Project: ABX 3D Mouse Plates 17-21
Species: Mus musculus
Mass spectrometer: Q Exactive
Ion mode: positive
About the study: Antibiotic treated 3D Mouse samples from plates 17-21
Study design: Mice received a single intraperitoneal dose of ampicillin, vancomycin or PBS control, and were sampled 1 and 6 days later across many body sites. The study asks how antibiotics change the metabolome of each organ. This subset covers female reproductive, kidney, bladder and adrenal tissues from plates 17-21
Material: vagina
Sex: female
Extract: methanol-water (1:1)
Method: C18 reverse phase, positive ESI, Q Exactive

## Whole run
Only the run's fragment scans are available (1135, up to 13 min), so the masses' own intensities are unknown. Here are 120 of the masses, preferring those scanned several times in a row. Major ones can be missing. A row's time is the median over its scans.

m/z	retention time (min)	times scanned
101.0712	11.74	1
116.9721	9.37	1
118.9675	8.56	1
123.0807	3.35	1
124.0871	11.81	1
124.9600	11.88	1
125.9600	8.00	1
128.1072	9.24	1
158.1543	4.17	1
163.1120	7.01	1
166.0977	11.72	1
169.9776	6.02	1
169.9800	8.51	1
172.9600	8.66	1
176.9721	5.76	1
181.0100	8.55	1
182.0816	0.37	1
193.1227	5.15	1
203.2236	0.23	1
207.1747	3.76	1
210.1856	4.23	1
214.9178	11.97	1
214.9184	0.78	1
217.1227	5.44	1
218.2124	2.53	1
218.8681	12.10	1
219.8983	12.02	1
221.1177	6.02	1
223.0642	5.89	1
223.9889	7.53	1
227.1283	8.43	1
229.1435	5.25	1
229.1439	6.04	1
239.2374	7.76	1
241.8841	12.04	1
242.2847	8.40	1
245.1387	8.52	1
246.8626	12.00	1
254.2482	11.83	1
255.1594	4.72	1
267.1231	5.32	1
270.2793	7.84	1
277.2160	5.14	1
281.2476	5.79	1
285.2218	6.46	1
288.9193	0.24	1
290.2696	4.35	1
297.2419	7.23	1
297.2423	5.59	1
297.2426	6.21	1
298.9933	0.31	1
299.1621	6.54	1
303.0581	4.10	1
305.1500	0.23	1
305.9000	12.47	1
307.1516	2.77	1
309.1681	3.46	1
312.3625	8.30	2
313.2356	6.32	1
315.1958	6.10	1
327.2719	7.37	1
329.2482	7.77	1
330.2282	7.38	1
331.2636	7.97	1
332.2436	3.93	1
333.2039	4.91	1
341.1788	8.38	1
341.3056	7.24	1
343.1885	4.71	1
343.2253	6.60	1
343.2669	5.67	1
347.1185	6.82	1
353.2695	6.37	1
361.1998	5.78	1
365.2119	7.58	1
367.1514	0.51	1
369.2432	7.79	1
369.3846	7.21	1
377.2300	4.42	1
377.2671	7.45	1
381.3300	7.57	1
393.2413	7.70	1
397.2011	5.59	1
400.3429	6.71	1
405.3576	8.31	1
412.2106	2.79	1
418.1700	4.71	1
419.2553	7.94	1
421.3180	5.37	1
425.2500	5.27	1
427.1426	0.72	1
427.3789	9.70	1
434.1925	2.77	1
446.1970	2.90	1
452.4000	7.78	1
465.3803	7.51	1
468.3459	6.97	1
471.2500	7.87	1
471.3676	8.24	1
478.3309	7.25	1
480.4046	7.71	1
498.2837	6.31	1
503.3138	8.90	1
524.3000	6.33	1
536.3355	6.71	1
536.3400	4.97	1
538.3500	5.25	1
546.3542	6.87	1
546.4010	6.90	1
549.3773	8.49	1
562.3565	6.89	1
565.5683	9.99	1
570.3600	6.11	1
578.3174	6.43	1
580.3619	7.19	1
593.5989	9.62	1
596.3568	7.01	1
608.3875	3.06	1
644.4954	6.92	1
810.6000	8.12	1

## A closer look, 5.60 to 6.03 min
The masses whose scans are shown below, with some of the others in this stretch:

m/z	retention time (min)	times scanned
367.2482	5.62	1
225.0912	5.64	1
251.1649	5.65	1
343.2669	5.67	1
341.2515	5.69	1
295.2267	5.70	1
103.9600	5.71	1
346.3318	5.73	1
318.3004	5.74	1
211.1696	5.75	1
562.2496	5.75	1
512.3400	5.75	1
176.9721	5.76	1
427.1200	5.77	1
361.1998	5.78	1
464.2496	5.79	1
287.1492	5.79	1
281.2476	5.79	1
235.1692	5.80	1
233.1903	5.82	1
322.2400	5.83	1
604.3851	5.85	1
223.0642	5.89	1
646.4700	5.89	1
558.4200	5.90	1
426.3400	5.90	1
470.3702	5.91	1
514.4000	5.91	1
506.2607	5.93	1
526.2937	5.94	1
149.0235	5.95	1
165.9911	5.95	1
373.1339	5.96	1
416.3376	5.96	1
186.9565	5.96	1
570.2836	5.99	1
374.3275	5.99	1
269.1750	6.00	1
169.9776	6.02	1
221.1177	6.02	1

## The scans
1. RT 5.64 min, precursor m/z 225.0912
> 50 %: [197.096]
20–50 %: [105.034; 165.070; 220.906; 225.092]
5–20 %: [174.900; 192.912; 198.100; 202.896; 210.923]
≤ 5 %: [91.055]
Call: Precursor loses CO to 197.096, C2H4O2 to 165.070. Tentatively methyl 2-hydroxy-2,2-diphenylacetate, COC(=O)C(O)(c1ccccc1)c1ccccc1 (C15H14O3, [M+H-H2O]+).
Possible structures for C15H14O3 [M+H-H2O]+ (probability): methyl 2-hydroxy-2,2-diphenylacetate, COC(=O)C(O)(c1ccccc1)c1ccccc1 (66%); other (34%)

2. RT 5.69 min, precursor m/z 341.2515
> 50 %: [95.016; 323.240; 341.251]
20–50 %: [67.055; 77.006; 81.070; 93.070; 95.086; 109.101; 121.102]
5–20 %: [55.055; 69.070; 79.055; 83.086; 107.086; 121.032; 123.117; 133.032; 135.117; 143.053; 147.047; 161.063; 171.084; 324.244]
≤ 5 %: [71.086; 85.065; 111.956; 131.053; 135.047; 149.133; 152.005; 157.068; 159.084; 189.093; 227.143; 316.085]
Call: Precursor loses H2O to 323.240. Low-mass fragments fit 109.101 C8H13+, 95.086 C7H11+, 93.070 C7H9+, 81.070 C6H9+, 67.055 C5H7+. Ranked ion formulas (unconfirmed): C20H37O2S+, score 0.86. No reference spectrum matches.

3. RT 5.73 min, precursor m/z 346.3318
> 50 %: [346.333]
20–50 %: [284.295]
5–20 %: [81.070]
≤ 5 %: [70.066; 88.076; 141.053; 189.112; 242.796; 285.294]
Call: Ion formula probably C20H44NO3+.
Possible structures (probability): 2-[2-(2-hydroxyethoxy)ethyl-tetradecylamino]ethanol, CCCCCCCCCCCCCCN(CCO)CCOCCO as [M+H]+ (16%); 15-hydroxyicosanoic acid, CCCCCC(O)CCCCCCCCCCCCCC(=O)O as [M+NH4]+ (10%); ethyl 12-hydroxyoctadecanoate, CCCCCCC(O)CCCCCCCCCCC(=O)OCC as [M+NH4]+ (6%); tris(2-hydroxyethyl)-tetradecylazanium, CCCCCCCCCCCCCC[N+](CCO)(CCO)CCO as [M]+ (4%); other (64%)

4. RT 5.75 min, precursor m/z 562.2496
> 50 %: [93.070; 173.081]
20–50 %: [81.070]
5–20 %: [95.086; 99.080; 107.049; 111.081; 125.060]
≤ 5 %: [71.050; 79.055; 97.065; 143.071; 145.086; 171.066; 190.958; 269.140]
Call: Ion formula probably C25H40NO13+.
Possible structures for C25H36O13 [M+NH4]+ (probability): CC(=CCO)CCC=C(C)C(=O)OC1C2OC2(CO)C2C(OC3OC(CO)C(O)C(O)C3O)OC=CC12O (8%); CC(=CCCC(=CCO)CO)C(=O)OC1C2C=COC(OC3OC(CO)C(O)C(O)C3O)C2C2(CO)OC12 (3%); other (89%)

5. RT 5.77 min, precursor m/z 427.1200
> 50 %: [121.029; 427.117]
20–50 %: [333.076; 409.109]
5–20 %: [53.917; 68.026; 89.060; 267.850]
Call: Precursor loses H2O to 409.109. Ion formula probably C26H19O6+.

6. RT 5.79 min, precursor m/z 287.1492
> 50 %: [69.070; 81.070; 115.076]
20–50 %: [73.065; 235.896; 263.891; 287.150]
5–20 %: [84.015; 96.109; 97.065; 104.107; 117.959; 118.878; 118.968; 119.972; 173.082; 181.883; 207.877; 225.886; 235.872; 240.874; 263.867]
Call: Ion formula probably C14H23O6+.

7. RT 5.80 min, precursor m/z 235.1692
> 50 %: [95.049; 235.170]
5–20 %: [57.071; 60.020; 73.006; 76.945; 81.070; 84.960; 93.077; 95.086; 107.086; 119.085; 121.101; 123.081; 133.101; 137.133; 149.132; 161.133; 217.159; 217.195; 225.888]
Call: Precursor loses H2O to 217.159. Ion C15H23O2+, likely [M+H]+ of C15H22O2; structure open.

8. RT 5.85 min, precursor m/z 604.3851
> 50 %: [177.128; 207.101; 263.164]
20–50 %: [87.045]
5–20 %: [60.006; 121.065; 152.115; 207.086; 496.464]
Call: Likely Cc1cc(CCC(=O)OCCOCCOCCOC(=O)CCc2cc(C)c(O)c(C(C)(C)C)c2)cc(C(C)(C)C)c1O (C34H50O8, [M+NH4]+).
Possible structures for C34H50O8 [M+NH4]+ (probability): Cc1cc(CCC(=O)OCCOCCOCCOC(=O)CCc2cc(C)c(O)c(C(C)(C)C)c2)cc(C(C)(C)C)c1O (83%); other (17%)

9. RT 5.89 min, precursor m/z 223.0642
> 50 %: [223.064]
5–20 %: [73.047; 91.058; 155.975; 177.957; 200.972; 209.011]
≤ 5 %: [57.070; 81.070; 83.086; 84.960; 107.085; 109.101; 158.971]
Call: Likely inorganic or metal-containing ion. A better scan would help confirm this.

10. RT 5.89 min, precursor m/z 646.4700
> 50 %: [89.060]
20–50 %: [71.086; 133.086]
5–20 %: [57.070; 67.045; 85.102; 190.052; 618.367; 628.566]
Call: Low-mass fragments fit 133.086 C6H13O3+, 89.060 C4H9O2+, 85.102 C6H13+, 71.086 C5H11+, 57.070 C4H9+. No formula scored well. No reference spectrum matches.

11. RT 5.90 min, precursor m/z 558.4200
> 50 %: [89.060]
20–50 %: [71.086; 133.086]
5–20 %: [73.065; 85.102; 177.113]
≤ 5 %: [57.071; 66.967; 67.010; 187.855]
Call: Tentatively CCCCCCCCCOCCOCCOCCOCCOCCOCCOCCOCCOCCO (C27H56O10, [M+NH4]+). Class: Organooxygen compounds.
Possible structures for C27H56O10 [M+NH4]+ (probability): CCCCCCCCCOCCOCCOCCOCCOCCOCCOCCOCCOCCO (54%); other (46%)

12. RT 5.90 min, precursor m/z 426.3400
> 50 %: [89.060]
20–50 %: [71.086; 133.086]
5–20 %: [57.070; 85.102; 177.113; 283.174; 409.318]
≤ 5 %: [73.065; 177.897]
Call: Low-mass fragments fit 133.086 C6H13O3+, 89.060 C4H9O2+, 85.102 C6H13+, 71.086 C5H11+, 57.070 C4H9+. No formula scored well. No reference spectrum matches.

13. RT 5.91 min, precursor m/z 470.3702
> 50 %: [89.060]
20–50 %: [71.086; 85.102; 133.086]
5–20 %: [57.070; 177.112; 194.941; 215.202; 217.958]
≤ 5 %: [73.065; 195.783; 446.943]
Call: Tentatively CCCCCCCCCOCCOCCOCCOCCOCCOCCOCCO or a related isomer (C23H48O8, [M+NH4]+).
Possible structures for C23H48O8 [M+NH4]+ (probability): CCCCCCCCCOCCOCCOCCOCCOCCOCCOCCO (41%); CCC(C)CCCCCOCCOCCOCCOCCOCCOCCOCCO (in silico) (3%); CC(C)CCCCCCOCCOCCOCCOCCOCCOCCOCCO (in silico) (3%); other (53%)

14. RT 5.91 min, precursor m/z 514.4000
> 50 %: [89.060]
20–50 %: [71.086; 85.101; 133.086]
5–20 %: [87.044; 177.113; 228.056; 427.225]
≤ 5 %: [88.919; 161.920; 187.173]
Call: Low-mass fragments fit 133.086 C6H13O3+, 89.060 C4H9O2+, 87.044 C4H7O2+, 85.101 C6H13+, 71.086 C5H11+. No formula scored well. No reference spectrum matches.

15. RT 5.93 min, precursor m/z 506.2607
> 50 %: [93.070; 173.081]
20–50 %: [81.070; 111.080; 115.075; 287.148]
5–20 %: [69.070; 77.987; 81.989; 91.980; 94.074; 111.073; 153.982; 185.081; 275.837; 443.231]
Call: Low-mass fragments fit 93.070 C7H9+, 81.070 C6H9+, 69.070 C5H9+. No formula scored well. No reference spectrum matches.

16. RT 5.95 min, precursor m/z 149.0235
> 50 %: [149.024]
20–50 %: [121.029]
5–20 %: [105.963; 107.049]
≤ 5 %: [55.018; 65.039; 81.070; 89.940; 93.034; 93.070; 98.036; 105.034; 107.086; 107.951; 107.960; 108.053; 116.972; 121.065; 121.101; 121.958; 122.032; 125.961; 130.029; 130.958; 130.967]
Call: Precursor loses CO to 121.029. Composition C8H5O3+; not identified further.

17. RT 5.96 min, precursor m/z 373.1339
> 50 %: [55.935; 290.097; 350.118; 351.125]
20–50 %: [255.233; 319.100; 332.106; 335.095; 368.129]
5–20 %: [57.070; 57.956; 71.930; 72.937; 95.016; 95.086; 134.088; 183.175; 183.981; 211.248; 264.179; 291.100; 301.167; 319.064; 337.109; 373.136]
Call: Probably not a sample metabolite as such: iron adduct ion, FeC16H30N2O2Cl+.

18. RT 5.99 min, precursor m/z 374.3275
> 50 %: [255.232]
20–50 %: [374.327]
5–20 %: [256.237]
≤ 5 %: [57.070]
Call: Likely bis(2-hydroxyethyl)-methyl-(2-tetradecanoyloxyethyl)azanium, CCCCCCCCCCCCCC(=O)OCC[N+](C)(CCO)CCO or a close isomer (C21H44NO4, [M]+).

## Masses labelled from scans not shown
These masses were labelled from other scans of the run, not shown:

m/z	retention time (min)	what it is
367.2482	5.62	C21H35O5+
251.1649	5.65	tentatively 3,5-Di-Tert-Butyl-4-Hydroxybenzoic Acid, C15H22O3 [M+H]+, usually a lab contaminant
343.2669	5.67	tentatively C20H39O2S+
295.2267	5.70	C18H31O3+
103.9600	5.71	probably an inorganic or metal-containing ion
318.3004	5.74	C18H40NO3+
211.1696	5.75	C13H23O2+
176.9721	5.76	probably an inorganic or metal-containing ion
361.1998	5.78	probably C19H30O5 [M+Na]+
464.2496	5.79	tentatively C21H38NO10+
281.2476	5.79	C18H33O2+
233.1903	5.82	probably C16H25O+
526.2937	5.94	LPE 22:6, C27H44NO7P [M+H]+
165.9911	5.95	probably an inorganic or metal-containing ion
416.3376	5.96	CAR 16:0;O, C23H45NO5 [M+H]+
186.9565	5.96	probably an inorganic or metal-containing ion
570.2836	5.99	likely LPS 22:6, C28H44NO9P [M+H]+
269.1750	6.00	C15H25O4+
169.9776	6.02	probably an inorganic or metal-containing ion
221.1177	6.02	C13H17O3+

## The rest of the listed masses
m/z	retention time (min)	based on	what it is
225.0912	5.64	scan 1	tentatively methyl 2-hydroxy-2,2-diphenylacetate, C15H14O3 [M+H-H2O]+
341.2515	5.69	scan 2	not assigned
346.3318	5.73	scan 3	tentatively C20H44NO3+
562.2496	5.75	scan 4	tentatively C25H40NO13+
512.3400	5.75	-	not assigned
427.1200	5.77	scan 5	tentatively C26H19O6+
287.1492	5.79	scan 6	tentatively C14H23O6+
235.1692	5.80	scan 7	probably C15H22O2 [M+H]+
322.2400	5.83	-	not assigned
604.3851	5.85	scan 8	likely Cc1cc(CCC(=O)OCCOCCOCCOC(=O)CCc2cc(C)c(O)c(C(C)(C)C)c2)cc(C(C)(C)C)c1O, C34H50O8 [M+NH4]+, usually a lab contaminant
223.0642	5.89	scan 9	probably an inorganic or metal-containing ion
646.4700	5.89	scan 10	not assigned
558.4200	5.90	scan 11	tentatively CCCCCCCCCOCCOCCOCCOCCOCCOCCOCCOCCOCCO, C27H56O10 [M+NH4]+, usually a lab contaminant
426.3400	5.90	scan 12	not assigned
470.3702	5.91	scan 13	tentatively CCCCCCCCCOCCOCCOCCOCCOCCOCCOCCO or an isomer, C23H48O8 [M+NH4]+, usually a lab contaminant
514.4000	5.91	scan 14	not assigned
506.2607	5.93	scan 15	not assigned
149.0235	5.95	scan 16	probably C8H5O3+
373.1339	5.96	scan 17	probably an iron adduct ion
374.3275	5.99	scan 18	likely bis(2-hydroxyethyl)-methyl-(2-tetradecanoyloxyethyl)azanium or an isomer, C21H44NO4 [M]+, usually a lab contaminant